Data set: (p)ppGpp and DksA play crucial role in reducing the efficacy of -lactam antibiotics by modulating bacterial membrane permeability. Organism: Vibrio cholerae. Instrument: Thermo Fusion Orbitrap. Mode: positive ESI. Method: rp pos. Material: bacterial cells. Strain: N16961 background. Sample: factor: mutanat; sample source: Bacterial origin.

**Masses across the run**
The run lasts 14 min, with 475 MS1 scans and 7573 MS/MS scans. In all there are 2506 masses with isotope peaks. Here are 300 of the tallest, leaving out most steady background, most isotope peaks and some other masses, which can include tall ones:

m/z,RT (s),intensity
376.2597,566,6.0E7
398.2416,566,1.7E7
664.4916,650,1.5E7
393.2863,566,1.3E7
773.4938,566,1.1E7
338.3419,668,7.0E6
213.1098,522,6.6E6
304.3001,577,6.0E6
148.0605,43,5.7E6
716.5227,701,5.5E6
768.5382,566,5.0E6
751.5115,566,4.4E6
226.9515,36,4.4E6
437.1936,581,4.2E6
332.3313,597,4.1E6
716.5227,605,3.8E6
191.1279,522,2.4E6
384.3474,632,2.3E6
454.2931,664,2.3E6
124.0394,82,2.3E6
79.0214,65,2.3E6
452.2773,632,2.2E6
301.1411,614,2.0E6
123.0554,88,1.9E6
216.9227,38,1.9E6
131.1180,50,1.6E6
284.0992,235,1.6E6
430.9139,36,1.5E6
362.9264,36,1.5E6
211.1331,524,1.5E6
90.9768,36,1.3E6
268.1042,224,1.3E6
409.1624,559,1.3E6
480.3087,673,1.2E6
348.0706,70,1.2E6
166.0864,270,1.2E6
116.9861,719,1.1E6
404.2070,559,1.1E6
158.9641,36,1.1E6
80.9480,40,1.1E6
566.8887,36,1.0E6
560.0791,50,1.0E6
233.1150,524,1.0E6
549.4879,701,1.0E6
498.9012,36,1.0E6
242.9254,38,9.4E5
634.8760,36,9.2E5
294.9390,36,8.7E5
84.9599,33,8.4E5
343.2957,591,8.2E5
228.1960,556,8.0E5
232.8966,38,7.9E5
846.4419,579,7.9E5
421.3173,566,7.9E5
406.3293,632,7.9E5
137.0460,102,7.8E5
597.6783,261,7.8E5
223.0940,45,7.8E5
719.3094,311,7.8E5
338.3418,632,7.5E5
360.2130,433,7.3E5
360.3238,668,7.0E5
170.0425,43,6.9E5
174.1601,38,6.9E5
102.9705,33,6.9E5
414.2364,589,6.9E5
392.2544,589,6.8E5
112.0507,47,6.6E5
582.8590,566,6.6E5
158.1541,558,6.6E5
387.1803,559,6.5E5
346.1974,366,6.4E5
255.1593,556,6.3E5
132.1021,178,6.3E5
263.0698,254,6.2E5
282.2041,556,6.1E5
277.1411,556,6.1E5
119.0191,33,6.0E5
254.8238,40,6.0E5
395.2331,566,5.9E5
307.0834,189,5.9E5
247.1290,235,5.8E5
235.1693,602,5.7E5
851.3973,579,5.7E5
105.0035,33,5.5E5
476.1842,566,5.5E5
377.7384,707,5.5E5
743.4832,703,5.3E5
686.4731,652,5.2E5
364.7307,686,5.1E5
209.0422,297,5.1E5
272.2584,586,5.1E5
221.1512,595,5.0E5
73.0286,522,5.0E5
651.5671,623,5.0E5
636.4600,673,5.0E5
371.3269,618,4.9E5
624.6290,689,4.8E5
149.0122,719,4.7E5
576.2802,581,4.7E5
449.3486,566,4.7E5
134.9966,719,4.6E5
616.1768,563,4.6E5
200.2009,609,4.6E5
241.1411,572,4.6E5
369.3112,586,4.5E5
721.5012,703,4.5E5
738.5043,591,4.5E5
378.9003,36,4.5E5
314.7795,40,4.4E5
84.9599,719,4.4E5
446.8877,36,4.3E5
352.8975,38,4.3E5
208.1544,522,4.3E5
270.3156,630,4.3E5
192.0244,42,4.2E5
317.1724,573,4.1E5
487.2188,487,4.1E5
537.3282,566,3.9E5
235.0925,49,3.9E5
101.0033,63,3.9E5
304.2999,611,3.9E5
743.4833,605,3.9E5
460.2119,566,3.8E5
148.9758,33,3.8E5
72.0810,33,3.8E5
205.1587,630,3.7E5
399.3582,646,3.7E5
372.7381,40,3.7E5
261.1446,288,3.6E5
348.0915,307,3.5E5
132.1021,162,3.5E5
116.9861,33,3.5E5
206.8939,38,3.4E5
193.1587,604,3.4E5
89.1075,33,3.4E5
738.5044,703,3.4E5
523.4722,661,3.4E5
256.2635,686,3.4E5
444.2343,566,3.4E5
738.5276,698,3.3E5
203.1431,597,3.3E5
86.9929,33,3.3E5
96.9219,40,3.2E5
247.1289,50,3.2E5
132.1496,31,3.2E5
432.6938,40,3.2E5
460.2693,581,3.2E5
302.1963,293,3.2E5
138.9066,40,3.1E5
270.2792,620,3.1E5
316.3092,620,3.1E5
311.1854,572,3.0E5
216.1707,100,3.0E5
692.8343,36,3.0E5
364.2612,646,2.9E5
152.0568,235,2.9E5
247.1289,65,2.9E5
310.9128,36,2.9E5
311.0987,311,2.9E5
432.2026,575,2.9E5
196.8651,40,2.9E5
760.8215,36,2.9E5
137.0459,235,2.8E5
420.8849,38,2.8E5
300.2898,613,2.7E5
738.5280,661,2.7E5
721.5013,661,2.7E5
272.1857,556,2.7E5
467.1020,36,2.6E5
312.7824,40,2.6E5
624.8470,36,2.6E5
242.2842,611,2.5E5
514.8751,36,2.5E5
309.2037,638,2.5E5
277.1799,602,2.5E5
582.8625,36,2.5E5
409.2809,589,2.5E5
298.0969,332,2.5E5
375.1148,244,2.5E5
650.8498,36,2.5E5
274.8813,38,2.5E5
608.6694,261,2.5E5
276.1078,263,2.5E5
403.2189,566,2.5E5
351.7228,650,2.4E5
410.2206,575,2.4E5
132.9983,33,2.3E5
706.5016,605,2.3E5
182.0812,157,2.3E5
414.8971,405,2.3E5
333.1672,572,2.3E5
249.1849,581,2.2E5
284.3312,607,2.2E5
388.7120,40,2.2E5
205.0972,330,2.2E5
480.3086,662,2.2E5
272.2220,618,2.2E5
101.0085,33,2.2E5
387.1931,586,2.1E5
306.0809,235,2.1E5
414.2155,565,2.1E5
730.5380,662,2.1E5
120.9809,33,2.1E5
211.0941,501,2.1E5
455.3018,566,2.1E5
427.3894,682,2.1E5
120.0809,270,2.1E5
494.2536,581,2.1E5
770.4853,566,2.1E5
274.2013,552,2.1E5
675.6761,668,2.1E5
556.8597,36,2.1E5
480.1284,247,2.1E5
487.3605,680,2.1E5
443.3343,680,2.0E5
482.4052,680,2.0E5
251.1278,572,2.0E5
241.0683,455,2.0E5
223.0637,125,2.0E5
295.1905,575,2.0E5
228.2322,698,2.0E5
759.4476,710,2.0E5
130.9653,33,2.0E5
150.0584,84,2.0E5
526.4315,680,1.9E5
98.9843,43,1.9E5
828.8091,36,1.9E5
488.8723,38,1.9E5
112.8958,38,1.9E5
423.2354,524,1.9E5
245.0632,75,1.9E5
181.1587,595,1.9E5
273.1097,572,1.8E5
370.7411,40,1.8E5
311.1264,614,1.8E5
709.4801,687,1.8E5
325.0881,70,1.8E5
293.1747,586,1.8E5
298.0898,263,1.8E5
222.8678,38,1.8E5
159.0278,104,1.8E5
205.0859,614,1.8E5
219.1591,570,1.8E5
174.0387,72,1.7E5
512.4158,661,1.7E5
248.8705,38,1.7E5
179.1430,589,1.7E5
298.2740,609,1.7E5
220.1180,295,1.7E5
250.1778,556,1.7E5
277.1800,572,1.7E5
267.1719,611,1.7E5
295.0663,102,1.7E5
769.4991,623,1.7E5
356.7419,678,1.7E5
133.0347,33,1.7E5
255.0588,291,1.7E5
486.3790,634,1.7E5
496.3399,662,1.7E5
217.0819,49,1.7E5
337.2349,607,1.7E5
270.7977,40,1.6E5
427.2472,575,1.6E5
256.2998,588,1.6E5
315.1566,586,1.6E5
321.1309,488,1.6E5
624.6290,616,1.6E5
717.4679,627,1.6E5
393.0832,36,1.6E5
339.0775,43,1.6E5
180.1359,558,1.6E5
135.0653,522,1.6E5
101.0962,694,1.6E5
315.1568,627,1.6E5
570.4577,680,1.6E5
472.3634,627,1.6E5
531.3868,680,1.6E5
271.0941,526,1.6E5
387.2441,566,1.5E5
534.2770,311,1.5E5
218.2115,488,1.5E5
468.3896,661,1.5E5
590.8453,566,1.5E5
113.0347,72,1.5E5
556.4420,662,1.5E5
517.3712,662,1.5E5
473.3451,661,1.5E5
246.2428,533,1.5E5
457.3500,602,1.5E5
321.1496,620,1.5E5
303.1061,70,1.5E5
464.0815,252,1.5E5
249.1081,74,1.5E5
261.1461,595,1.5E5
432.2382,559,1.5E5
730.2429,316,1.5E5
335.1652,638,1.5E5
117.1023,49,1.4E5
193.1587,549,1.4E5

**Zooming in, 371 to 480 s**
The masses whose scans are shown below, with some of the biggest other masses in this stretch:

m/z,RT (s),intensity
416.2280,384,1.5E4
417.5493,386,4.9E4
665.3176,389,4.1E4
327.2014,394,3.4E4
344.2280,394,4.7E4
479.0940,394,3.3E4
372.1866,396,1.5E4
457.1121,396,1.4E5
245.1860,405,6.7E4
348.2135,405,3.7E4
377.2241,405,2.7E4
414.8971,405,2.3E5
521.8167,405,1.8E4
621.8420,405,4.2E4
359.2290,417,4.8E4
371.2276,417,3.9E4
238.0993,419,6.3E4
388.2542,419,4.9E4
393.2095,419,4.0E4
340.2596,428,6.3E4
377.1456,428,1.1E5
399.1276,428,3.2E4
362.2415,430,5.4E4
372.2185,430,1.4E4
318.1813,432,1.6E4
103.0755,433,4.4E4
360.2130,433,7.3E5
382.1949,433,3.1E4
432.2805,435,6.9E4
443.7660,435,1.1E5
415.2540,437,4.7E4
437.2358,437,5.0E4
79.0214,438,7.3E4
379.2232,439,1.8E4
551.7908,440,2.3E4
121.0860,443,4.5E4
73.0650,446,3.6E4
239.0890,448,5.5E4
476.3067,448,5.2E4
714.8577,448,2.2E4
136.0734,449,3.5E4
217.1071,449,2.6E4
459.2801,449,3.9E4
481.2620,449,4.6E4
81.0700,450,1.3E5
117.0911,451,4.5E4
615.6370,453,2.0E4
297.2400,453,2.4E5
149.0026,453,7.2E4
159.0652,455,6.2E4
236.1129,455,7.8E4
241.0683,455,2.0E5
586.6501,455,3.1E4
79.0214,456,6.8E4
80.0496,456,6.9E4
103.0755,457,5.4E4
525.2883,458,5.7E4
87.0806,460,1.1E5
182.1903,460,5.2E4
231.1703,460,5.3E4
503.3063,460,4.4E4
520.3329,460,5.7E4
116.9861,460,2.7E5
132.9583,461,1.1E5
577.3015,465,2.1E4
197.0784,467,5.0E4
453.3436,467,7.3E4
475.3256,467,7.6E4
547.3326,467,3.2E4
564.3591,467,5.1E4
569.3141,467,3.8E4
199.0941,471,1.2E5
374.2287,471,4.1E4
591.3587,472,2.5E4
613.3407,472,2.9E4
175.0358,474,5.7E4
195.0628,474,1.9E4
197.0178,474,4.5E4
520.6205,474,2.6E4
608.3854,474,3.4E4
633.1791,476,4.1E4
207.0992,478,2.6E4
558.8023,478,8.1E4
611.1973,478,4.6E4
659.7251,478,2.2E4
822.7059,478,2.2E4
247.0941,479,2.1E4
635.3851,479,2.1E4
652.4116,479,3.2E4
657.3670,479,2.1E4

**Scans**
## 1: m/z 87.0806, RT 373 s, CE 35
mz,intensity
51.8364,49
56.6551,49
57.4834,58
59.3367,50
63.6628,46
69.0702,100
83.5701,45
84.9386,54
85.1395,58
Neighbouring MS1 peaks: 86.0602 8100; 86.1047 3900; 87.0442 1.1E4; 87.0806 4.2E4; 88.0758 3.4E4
Ion formula C5H11O+; adduct and structure open. Some main peaks are unassigned, so the spectrum may be mixed.

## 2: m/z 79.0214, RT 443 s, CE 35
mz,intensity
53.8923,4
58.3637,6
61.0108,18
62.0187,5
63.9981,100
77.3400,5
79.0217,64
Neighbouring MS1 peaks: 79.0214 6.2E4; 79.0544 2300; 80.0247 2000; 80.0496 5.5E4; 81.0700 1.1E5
Best structure, with high confidence: Dimethyl sulfoxide, C[S+](C)[O-] (C2H6OS, [M+H]+). Confidence 0.90.
Peak formulas, by exact mass: m/z 61.0108 C2H5S+ (H2O lost); m/z 79.0217 C2H7OS+ precursor
Structure candidates for C2H6OS [M+H]+, most likely first: 90% Dimethyl sulfoxide, C[S+](C)[O-]; 10% not listed

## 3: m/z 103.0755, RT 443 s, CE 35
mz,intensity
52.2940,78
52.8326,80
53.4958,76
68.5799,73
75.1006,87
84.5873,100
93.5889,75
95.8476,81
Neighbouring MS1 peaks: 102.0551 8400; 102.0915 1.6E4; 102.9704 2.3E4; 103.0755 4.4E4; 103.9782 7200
Ion formula probably C5H11O2+. This scan alone may not settle the call. Some main peaks are unassigned, so the spectrum may be mixed.

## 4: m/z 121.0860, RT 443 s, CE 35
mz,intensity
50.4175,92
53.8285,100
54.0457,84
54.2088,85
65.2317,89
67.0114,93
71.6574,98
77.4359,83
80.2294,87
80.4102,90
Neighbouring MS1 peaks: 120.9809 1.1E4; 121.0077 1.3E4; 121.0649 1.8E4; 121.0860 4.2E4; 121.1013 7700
Ion formula probably C5H13O3+. This ion alone may not settle the call. Some main peaks are unassigned, so the spectrum may be mixed. The spectrum may be mixed.

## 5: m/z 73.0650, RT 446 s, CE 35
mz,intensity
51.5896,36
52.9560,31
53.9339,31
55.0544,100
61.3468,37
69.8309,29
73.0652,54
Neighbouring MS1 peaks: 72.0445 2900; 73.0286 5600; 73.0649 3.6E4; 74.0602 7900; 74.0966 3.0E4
Ion formula C4H9O+; adduct and structure open. Some main peaks are unassigned, so the spectrum may be mixed.

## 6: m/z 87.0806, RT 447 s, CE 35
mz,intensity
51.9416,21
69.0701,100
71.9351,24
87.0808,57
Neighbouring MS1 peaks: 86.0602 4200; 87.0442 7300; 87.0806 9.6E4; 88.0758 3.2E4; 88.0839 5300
C5H11O+; most likely C5H10O as [M+H]+. No structure assigned. Confidence 0.79.
Peak formulas, by exact mass: m/z 69.0701 C5H9+ (H2O lost); m/z 87.0808 C5H11O+ precursor
Structure candidates for C5H10O [M+H]+, most likely first: 7% Methyl isopropyl ketone, CC(=O)C(C)C; 7% Cyclopentanol, OC1CCCC1; 7% Pentanal, CCCCC=O; 5% Isovaleraldehyde, CC(C)CC=O; 4% 2-Pentanone, CCCC(C)=O; 70% not listed

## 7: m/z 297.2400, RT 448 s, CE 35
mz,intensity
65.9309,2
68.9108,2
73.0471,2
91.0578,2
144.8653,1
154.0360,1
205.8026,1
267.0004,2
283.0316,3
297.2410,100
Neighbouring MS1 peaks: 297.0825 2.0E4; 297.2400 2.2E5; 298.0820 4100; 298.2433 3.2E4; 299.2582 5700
Likely siloxane background ion. This scan alone may not settle the call. Confidence 0.93.

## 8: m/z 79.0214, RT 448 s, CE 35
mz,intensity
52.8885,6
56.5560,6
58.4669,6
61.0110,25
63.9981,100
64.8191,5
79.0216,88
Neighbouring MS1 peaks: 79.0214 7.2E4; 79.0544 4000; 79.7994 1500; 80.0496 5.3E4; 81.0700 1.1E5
Best structure, with high confidence: Dimethyl sulfoxide, C[S+](C)[O-] (C2H6OS, [M+H]+). Confidence 0.90.
Peak formulas, by exact mass: m/z 61.0110 C2H5S+ (H2O lost); m/z 79.0216 C2H7OS+ precursor
Structure candidates for C2H6OS [M+H]+, most likely first: 90% Dimethyl sulfoxide, C[S+](C)[O-]; 10% not listed

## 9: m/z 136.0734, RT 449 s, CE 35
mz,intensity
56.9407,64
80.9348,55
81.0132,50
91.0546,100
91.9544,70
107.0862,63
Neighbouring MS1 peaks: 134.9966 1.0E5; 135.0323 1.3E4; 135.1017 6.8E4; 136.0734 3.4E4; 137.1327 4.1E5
Ion formula C6H11NNaO+; adduct and structure open. This ion alone may not settle the call.

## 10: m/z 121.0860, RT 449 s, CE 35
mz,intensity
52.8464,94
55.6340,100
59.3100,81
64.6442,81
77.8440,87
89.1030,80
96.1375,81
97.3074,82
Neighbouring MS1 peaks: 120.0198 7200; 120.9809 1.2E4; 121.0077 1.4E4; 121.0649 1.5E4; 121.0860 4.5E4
Ion formula probably C5H13O3+. This scan alone may not settle the call. Some main peaks are unassigned, so the spectrum may be mixed. The spectrum may be mixed.

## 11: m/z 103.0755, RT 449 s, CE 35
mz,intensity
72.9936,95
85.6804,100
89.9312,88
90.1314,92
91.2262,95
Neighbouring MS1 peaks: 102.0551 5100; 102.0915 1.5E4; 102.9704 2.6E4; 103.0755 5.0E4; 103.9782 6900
Ion formula C5H11O2+; adduct and structure open. This scan alone may not settle the call. Some main peaks are unassigned, so the spectrum may be mixed.

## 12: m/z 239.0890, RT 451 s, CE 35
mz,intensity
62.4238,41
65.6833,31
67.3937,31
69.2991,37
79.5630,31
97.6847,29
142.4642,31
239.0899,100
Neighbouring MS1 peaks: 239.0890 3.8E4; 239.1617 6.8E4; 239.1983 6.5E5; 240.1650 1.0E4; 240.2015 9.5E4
Ion formula C10H16NaO5+; adduct and structure open. This ion alone may not settle the call. The spectrum may be mixed.

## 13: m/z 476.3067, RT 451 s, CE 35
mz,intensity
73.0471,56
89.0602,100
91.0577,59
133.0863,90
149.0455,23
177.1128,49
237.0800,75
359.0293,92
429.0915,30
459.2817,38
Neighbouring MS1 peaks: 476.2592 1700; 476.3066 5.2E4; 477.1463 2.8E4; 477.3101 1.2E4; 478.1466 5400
[M+NH4]+ of C20H42O11, probably decaethylene glycol, OCCOCCOCCOCCOCCOCCOCCOCCOCCOCCO.

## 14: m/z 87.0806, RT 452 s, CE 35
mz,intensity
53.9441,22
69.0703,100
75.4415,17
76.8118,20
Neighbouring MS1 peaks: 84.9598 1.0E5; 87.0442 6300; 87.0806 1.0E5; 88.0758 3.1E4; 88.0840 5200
Ion formula C5H11O+; adduct and structure open. Confidence 1.00.
Peak formulas, by exact mass: m/z 69.0703 C5H9+ (H2O lost)
Structure candidates for C5H10O [M+H]+, most likely first: 7% Cyclopentanol, OC1CCCC1; 4% 2-methyl-3-buten-2-ol, C=CC(C)(C)O; 89% not listed

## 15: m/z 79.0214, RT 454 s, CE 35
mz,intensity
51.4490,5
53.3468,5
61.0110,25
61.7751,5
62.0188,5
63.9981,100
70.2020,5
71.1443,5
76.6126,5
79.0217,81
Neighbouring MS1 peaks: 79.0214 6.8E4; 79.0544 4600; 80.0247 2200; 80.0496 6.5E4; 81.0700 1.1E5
Best structure, with high confidence: Dimethyl sulfoxide, C[S+](C)[O-] (C2H6OS, [M+H]+). Confidence 0.90.
Peak formulas, by exact mass: m/z 61.0110 C2H5S+ (H2O lost); m/z 79.0217 C2H7OS+ precursor
Structure candidates for C2H6OS [M+H]+, most likely first: 90% Dimethyl sulfoxide, C[S+](C)[O-]; 10% not listed

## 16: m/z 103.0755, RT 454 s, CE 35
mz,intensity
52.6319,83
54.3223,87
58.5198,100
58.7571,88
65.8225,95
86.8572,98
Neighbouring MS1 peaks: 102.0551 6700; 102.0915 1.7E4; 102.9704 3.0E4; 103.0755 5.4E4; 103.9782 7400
Ion formula probably C5H11O2+. This scan alone may not settle the call. Some main peaks are unassigned, so the spectrum may be mixed.

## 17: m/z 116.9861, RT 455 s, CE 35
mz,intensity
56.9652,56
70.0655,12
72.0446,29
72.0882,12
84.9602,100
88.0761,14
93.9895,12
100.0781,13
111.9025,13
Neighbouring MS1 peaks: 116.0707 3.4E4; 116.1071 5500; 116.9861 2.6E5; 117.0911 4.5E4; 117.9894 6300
Likely inorganic or metal-containing ion. This scan alone may not settle the call. Confidence 0.78.

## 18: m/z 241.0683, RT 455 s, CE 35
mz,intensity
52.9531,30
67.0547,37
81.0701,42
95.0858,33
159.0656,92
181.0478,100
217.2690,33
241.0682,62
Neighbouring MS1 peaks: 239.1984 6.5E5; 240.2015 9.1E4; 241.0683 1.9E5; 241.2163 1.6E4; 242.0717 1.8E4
[M+Na]+ of C9H14O6, probably triacetin, CC(=O)OCC(COC(C)=O)OC(C)=O. Confidence 0.75. Likely class: Glycerolipids.
Peak formulas, by exact mass: m/z 67.0547 C5H7+; m/z 81.0701 C6H9+; m/z 95.0858 C7H11+; m/z 159.0656 C7H11O4+ (C2H3NaO2 lost); m/z 181.0478 C7H10NaO4+ (C2H4O2 lost); m/z 241.0682 C9H14NaO6+ precursor
Structure candidates for C9H14O6 [M+Na]+, most likely first: 75% triacetin, CC(=O)OCC(COC(C)=O)OC(C)=O; 25% not listed

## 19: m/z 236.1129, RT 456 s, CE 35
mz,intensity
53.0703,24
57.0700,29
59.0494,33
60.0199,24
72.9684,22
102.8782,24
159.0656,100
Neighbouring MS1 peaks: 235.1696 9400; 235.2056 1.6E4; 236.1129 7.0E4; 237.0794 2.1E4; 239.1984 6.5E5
Appears at about the same time as scan 18, and the two masses fit one molecule, C9H14O6, as [M+Na]+ there and [M+NH4]+ here. Tentatively triacetin, CC(=O)OCC(COC(C)=O)OC(C)=O or a related isomer (C9H14O6, [M+NH4]+). Confidence 0.53.
Peak formulas, by exact mass: m/z 57.0700 C4H9+; m/z 59.0494 C3H7O+; m/z 159.0656 C7H11O4+ (C2H7NO2 lost)
Structure candidates for C9H14O6 [M+NH4]+, most likely first: 49% triacetin, CC(=O)OCC(COC(C)=O)OC(C)=O; 4% dimethyl 3-acetyloxypentanedioate, COC(=O)CC(CC(=O)OC)OC(C)=O; 47% not listed

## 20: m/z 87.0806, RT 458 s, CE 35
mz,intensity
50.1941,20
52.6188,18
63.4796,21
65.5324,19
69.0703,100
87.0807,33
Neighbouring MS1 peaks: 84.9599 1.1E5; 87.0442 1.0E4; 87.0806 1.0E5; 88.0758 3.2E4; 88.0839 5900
Ion formula C5H11O+; adduct and structure open. This scan alone may not settle the call. Confidence 0.98.
Peak formulas, by exact mass: m/z 69.0703 C5H9+ (H2O lost); m/z 87.0807 C5H11O+ precursor
Structure candidates for C5H10O [M+H]+, most likely first: 13% Cyclopentanol, OC1CCCC1; 5% 2-methyl-3-buten-2-ol, C=CC(C)(C)O; 82% not listed

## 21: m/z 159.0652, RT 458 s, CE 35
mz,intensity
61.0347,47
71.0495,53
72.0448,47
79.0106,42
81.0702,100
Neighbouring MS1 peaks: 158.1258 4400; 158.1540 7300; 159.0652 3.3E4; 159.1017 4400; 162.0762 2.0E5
Comes out with scan 18, which has this ion among its fragments, so it may be a piece formed before the scan. Without that clue: Ion formula C7H11O4+; adduct and structure open. May be an in-source fragment. Confidence 0.92.
Peak formulas, by exact mass: m/z 71.0495 C4H7O+ (C3H4O3 lost); m/z 81.0702 C6H9+ (CH2O4 lost)

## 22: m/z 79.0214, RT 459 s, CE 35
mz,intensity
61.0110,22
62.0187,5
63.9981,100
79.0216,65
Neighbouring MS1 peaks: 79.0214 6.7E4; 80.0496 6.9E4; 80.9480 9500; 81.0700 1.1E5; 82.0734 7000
Best structure, with high confidence: Dimethyl sulfoxide, C[S+](C)[O-] (C2H6OS, [M+H]+). Confidence 0.90.
Peak formulas, by exact mass: m/z 61.0110 C2H5S+ (H2O lost); m/z 79.0216 C2H7OS+ precursor
Structure candidates for C2H6OS [M+H]+, most likely first: 90% Dimethyl sulfoxide, C[S+](C)[O-]; 10% not listed

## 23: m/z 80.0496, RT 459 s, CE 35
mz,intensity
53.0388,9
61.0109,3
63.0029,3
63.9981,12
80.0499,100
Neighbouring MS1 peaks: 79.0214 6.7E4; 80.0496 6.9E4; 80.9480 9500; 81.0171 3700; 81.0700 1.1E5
Ion formula probably C5H6N+.

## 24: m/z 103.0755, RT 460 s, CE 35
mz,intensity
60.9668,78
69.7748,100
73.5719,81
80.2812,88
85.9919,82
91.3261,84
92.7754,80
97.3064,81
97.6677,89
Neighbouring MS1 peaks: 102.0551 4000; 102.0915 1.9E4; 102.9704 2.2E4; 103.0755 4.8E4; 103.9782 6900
Ion formula C5H11O2+; adduct and structure open. This scan alone may not settle the call. Some main peaks are unassigned, so the spectrum may be mixed.

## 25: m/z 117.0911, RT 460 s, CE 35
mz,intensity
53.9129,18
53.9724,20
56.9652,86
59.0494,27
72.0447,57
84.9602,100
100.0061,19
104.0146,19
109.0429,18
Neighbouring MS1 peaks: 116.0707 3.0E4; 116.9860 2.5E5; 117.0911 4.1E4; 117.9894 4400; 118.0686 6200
C6H13O2+; most likely C6H12O2 as [M+H]+. No structure assigned. Some main peaks are unassigned, so the spectrum may be mixed. The spectrum may be mixed.

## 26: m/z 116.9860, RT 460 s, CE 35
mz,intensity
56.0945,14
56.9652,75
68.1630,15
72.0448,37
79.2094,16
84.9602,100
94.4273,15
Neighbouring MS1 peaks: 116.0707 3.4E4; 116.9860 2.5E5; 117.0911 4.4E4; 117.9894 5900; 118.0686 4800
Likely inorganic or metal-containing ion. This scan alone may not settle the call. Confidence 0.78.

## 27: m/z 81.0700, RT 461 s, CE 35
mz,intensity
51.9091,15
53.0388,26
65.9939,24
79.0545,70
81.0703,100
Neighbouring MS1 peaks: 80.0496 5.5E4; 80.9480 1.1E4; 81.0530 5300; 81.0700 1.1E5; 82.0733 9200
Ion formula probably C6H9+. May be an in-source fragment.

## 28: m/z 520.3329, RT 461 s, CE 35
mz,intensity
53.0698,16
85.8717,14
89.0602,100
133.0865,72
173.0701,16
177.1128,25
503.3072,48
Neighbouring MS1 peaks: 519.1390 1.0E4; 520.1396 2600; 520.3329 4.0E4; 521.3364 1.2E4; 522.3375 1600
Best structure, with high confidence: undecaethylene glycol, OCCOCCOCCOCCOCCOCCOCCOCCOCCOCCOCCO (C22H46O12, [M+NH4]+). Confidence 0.92. Likely class: Organooxygen compounds.
Peak formulas, by exact mass: m/z 89.0602 C4H9O2+; m/z 133.0865 C6H13O3+; m/z 177.1128 C8H17O4+; m/z 503.3072 C22H47O12+ (NH3 lost)
Structure candidates for C22H46O12 [M+NH4]+, most likely first: 92% undecaethylene glycol, OCCOCCOCCOCCOCCOCCOCCOCCOCCOCCOCCO; 8% not listed

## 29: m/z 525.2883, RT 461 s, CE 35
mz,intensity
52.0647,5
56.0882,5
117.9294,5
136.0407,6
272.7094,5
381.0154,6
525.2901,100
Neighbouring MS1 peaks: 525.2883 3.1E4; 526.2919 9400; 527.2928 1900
Comes out with scan 28, and together they fit one molecule, C22H46O12, as [M+NH4]+ there and [M+Na]+ here. That would make the ion C22H46NaO12+.

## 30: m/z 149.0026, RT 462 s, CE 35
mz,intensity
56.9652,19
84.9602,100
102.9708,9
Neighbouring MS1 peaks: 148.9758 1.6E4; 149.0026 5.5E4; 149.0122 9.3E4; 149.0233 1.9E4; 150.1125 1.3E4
Likely calcium adduct ion: CaC5H5N2O+. Confidence 0.70. The spectrum may be mixed.

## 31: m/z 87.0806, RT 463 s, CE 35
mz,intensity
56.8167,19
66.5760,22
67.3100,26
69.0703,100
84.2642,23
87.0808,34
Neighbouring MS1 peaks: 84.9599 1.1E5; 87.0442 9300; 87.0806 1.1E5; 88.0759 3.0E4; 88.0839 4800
Ion formula C5H11O+; adduct and structure open. This scan alone may not settle the call. Confidence 0.98.
Peak formulas, by exact mass: m/z 69.0703 C5H9+ (H2O lost); m/z 87.0808 C5H11O+ precursor
Structure candidates for C5H10O [M+H]+, most likely first: 29% Cyclopentanol, OC1CCCC1; 7% 2-methyl-3-buten-2-ol, C=CC(C)(C)O; 3% 3-Methyl-3-buten-2-ol, (R)-, C=C(C)C(C)O; 61% not listed

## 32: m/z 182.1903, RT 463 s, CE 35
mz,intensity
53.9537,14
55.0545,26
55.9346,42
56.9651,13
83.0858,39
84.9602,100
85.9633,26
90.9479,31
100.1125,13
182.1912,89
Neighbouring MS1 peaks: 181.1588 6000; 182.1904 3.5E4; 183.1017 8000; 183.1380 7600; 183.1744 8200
Ion formula C12H24N+; adduct and structure open. Some main peaks are unassigned, so the spectrum may be mixed.

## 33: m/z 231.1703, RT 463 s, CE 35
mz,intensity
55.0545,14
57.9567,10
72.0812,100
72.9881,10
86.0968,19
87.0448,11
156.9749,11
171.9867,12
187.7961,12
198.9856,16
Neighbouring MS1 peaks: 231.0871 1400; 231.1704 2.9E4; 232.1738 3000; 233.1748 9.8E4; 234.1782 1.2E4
Ion formula probably C11H23N2O3+. Confidence 0.85. Likely class: Carboxylic acids and derivatives. This scan alone may not settle the call.
Peak formulas, by exact mass: m/z 55.0545 C4H7+; m/z 72.0812 C4H10N+; m/z 86.0968 C5H12N+; m/z 87.0448 C4H7O2+
Structure candidates for C11H22N2O3 [M+H]+, most likely first: 4% NCCCCNC(=O)CCCCCC(=O)O (in silico); 4% ValylIsoleucine, CCC(C)C(NC(=O)C(N)C(C)C)C(=O)O; 3% Valylleucine, CC(C)CC(NC(=O)C(N)C(C)C)C(=O)O; 89% not listed

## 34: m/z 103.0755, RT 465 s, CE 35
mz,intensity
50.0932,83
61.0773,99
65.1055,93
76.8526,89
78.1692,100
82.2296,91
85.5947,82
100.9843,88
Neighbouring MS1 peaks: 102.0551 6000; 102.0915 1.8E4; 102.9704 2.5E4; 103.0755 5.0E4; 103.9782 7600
Ion formula probably C5H11O2+. This scan alone may not settle the call. Some main peaks are unassigned, so the spectrum may be mixed.

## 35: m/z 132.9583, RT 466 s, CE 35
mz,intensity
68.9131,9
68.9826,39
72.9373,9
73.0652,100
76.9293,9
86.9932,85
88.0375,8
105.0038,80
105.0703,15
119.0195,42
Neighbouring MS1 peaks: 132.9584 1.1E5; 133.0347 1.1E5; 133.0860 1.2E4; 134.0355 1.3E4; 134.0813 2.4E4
Not annotated. The spectrum may be mixed.

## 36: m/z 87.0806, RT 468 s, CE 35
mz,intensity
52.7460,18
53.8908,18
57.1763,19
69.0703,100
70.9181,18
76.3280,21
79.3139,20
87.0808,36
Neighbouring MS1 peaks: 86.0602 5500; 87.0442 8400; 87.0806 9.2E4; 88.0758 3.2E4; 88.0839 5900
Ion formula C5H11O+; adduct and structure open.

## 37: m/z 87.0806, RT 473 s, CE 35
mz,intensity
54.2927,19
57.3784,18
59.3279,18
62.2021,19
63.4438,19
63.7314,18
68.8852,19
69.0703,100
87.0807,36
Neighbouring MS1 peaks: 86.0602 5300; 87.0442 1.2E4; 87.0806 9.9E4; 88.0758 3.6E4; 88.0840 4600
Ion formula C5H11O+; adduct and structure open.

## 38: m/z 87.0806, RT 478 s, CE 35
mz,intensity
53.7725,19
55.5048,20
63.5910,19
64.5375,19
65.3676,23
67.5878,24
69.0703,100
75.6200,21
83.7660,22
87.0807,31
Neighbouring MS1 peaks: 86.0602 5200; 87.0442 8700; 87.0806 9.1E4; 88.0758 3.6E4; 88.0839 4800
Ion formula C5H11O+; adduct and structure open. Some main peaks are unassigned, so the spectrum may be mixed.

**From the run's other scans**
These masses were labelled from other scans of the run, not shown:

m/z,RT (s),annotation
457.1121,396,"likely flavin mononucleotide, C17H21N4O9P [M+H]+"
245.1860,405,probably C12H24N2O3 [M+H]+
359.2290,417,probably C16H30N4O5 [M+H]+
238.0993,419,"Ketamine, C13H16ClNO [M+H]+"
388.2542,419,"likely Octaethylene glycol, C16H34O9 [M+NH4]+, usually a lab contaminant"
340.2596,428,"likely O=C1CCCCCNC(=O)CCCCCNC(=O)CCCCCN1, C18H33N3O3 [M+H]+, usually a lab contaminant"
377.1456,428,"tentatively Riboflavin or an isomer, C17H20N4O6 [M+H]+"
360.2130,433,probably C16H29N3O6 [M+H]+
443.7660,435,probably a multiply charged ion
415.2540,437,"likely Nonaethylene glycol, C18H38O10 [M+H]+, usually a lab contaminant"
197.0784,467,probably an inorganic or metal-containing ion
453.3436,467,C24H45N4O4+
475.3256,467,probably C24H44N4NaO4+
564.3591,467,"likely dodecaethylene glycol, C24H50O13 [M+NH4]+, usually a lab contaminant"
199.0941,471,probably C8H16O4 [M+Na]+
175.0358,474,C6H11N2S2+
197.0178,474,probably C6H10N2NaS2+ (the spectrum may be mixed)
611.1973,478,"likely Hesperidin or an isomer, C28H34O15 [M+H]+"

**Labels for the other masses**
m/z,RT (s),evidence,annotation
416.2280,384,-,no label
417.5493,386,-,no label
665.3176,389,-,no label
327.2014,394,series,"likely an ethoxylated polymer, one of a series with steps of C2H4O"
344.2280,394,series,"likely an ethoxylated polymer, one of a series with steps of C2H4O"
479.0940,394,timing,probably [M+Na]+ of the molecule that gives 457.1121 (likely flavin mononucleotide)
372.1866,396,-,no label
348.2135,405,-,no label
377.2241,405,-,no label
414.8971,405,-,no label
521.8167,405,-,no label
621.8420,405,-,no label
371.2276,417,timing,"probably [M+H]+ of the molecule that gives 388.2542 (likely Octaethylene glycol), usually a lab contaminant"
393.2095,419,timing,"probably [M+Na]+ of the molecule that gives 388.2542 (likely Octaethylene glycol), usually a lab contaminant"
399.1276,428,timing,probably [M+Na]+ of the molecule that gives 377.1456 (tentatively Riboflavin or an isomer)
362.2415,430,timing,"probably [M+Na]+ of the molecule that gives 340.2596 (likely O=C1CCCCCNC(=O)CCCCCNC(=O)CCCCCN1), usually a lab contaminant"
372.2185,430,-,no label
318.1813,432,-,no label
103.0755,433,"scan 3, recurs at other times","tentatively C5H11O2+ (the spectrum may be mixed) (perhaps background, or a peak's tail)"
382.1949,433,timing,probably [M+Na]+ of the molecule that gives 360.2130 (C16H29N3O6)
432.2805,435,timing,"probably [M+NH4]+ of the molecule that gives 415.2540 (likely Nonaethylene glycol), usually a lab contaminant"
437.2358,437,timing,"probably [M+Na]+ of the molecule that gives 415.2540 (likely Nonaethylene glycol), usually a lab contaminant"
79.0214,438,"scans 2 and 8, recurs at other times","Dimethyl sulfoxide, C2H6OS [M+H]+, usually a lab contaminant (perhaps background, or a peak's tail)"
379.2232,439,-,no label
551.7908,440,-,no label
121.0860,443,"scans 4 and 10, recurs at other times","tentatively C5H13O3+ (the spectrum may be mixed) (perhaps background, or a peak's tail)"
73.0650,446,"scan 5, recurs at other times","probably C4H9O+ (the spectrum may be mixed) (perhaps background, or a peak's tail)"
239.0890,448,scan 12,probably C10H16NaO5+ (the spectrum may be mixed)
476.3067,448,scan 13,"likely decaethylene glycol, C20H42O11 [M+NH4]+, usually a lab contaminant"
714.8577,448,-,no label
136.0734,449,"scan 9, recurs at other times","probably C6H11NNaO+ (perhaps background, or a peak's tail)"
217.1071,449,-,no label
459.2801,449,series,"likely an ethoxylated polymer, one of a series with steps of C2H4O"
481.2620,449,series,"likely an ethoxylated polymer, one of a series with steps of C2H4O"
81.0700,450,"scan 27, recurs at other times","tentatively C6H9+ (perhaps background, or a peak's tail)"
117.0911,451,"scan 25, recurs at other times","probably C6H12O2 [M+H]+ (the spectrum may be mixed) (perhaps background, or a peak's tail)"
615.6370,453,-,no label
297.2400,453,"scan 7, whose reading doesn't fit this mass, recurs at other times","no label (perhaps background, or a peak's tail)"
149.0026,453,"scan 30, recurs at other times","probably a calcium adduct ion (perhaps background, or a peak's tail)"
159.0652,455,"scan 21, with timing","C7H11O4+, probably an in-source fragment of the molecule that gives 241.0683 (likely triacetin)"
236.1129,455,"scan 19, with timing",probably [M+NH4]+ of the molecule that gives 241.0683 (likely triacetin)
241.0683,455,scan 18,"likely triacetin, C9H14O6 [M+Na]+"
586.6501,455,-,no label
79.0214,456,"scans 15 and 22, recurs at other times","Dimethyl sulfoxide, C2H6OS [M+H]+, usually a lab contaminant (perhaps background, or a peak's tail)"
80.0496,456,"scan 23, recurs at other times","tentatively C5H6N+ (perhaps background, or a peak's tail)"
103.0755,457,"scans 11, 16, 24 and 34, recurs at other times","probably C5H11O2+ (the spectrum may be mixed) (perhaps background, or a peak's tail)"
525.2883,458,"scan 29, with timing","probably [M+Na]+ of the molecule that gives 520.3329 (undecaethylene glycol), usually a lab contaminant"
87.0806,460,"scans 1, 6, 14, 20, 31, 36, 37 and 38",probably C5H10O [M+H]+
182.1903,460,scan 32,probably C12H24N+ (the spectrum may be mixed)
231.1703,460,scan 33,tentatively C11H23N2O3+
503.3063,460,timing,"probably [M+H]+ of the molecule that gives 520.3329 (undecaethylene glycol), usually a lab contaminant"
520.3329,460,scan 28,"undecaethylene glycol, C22H46O12 [M+NH4]+, usually a lab contaminant"
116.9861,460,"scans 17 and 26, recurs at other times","probably an inorganic or metal-containing ion (perhaps background, or a peak's tail)"
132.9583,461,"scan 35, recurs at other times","no label (perhaps background, or a peak's tail)"
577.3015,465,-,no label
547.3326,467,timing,"probably [M+H]+ of the molecule that gives 564.3591 (likely dodecaethylene glycol), usually a lab contaminant"
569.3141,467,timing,"probably [M+Na]+ of the molecule that gives 564.3591 (likely dodecaethylene glycol), usually a lab contaminant"
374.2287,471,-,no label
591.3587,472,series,"likely an ethoxylated polymer, one of a series with steps of C2H4O"
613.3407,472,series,"likely an ethoxylated polymer, one of a series with steps of C2H4O"
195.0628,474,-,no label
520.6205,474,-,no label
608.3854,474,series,"likely an ethoxylated polymer, one of a series with steps of C2H4O"
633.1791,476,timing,probably [M+Na]+ of the molecule that gives 611.1973 (likely Hesperidin or an isomer)
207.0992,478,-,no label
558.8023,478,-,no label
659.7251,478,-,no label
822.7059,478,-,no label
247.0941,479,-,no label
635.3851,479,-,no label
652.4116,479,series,"likely an ethoxylated polymer, one of a series with steps of C2H4O"
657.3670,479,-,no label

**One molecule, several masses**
- At 396 s, 2 masses probably come from one molecule, likely flavin mononucleotide (C17H21N4O9P): 457.1121 [M+H]+ and 479.0940 [M+Na]+.
- At 419 s, 3 masses probably come from one molecule, likely Octaethylene glycol (C16H34O9), usually a lab contaminant: 388.2542 [M+NH4]+, 371.2276 [M+H]+ and 393.2095 [M+Na]+.
- At 428 s, 2 masses probably come from one molecule, likely O=C1CCCCCNC(=O)CCCCCNC(=O)CCCCCN1 (C18H33N3O3), usually a lab contaminant: 340.2596 [M+H]+ and 362.2415 [M+Na]+.
- At 428 s, 2 masses probably come from one molecule, tentatively Riboflavin or an isomer (C17H20N4O6): 377.1456 [M+H]+ and 399.1276 [M+Na]+.
- At 433 s, 2 masses probably come from one molecule, C16H29N3O6: 360.2130 [M+H]+ and 382.1949 [M+Na]+.
- At 437 s, 3 masses probably come from one molecule, likely Nonaethylene glycol (C18H38O10), usually a lab contaminant: 415.2540 [M+H]+, 437.2358 [M+Na]+ and 432.2805 [M+NH4]+.
- At 455 s, 3 masses probably come from one molecule, likely triacetin (C9H14O6): 241.0683 [M+Na]+, 236.1129 [M+NH4]+ and 159.0652 fragment.
- At 460 s, 3 masses probably come from one molecule, undecaethylene glycol (C22H46O12), usually a lab contaminant: 520.3329 [M+NH4]+, 503.3063 [M+H]+ and 525.2883 [M+Na]+.
- At 467 s, 3 masses probably come from one molecule, likely dodecaethylene glycol (C24H50O13), usually a lab contaminant: 564.3591 [M+NH4]+, 547.3326 [M+H]+ and 569.3141 [M+Na]+.
- At 478 s, 2 masses probably come from one molecule, likely Hesperidin or an isomer (C28H34O15): 611.1973 [M+H]+ and 633.1791 [M+Na]+.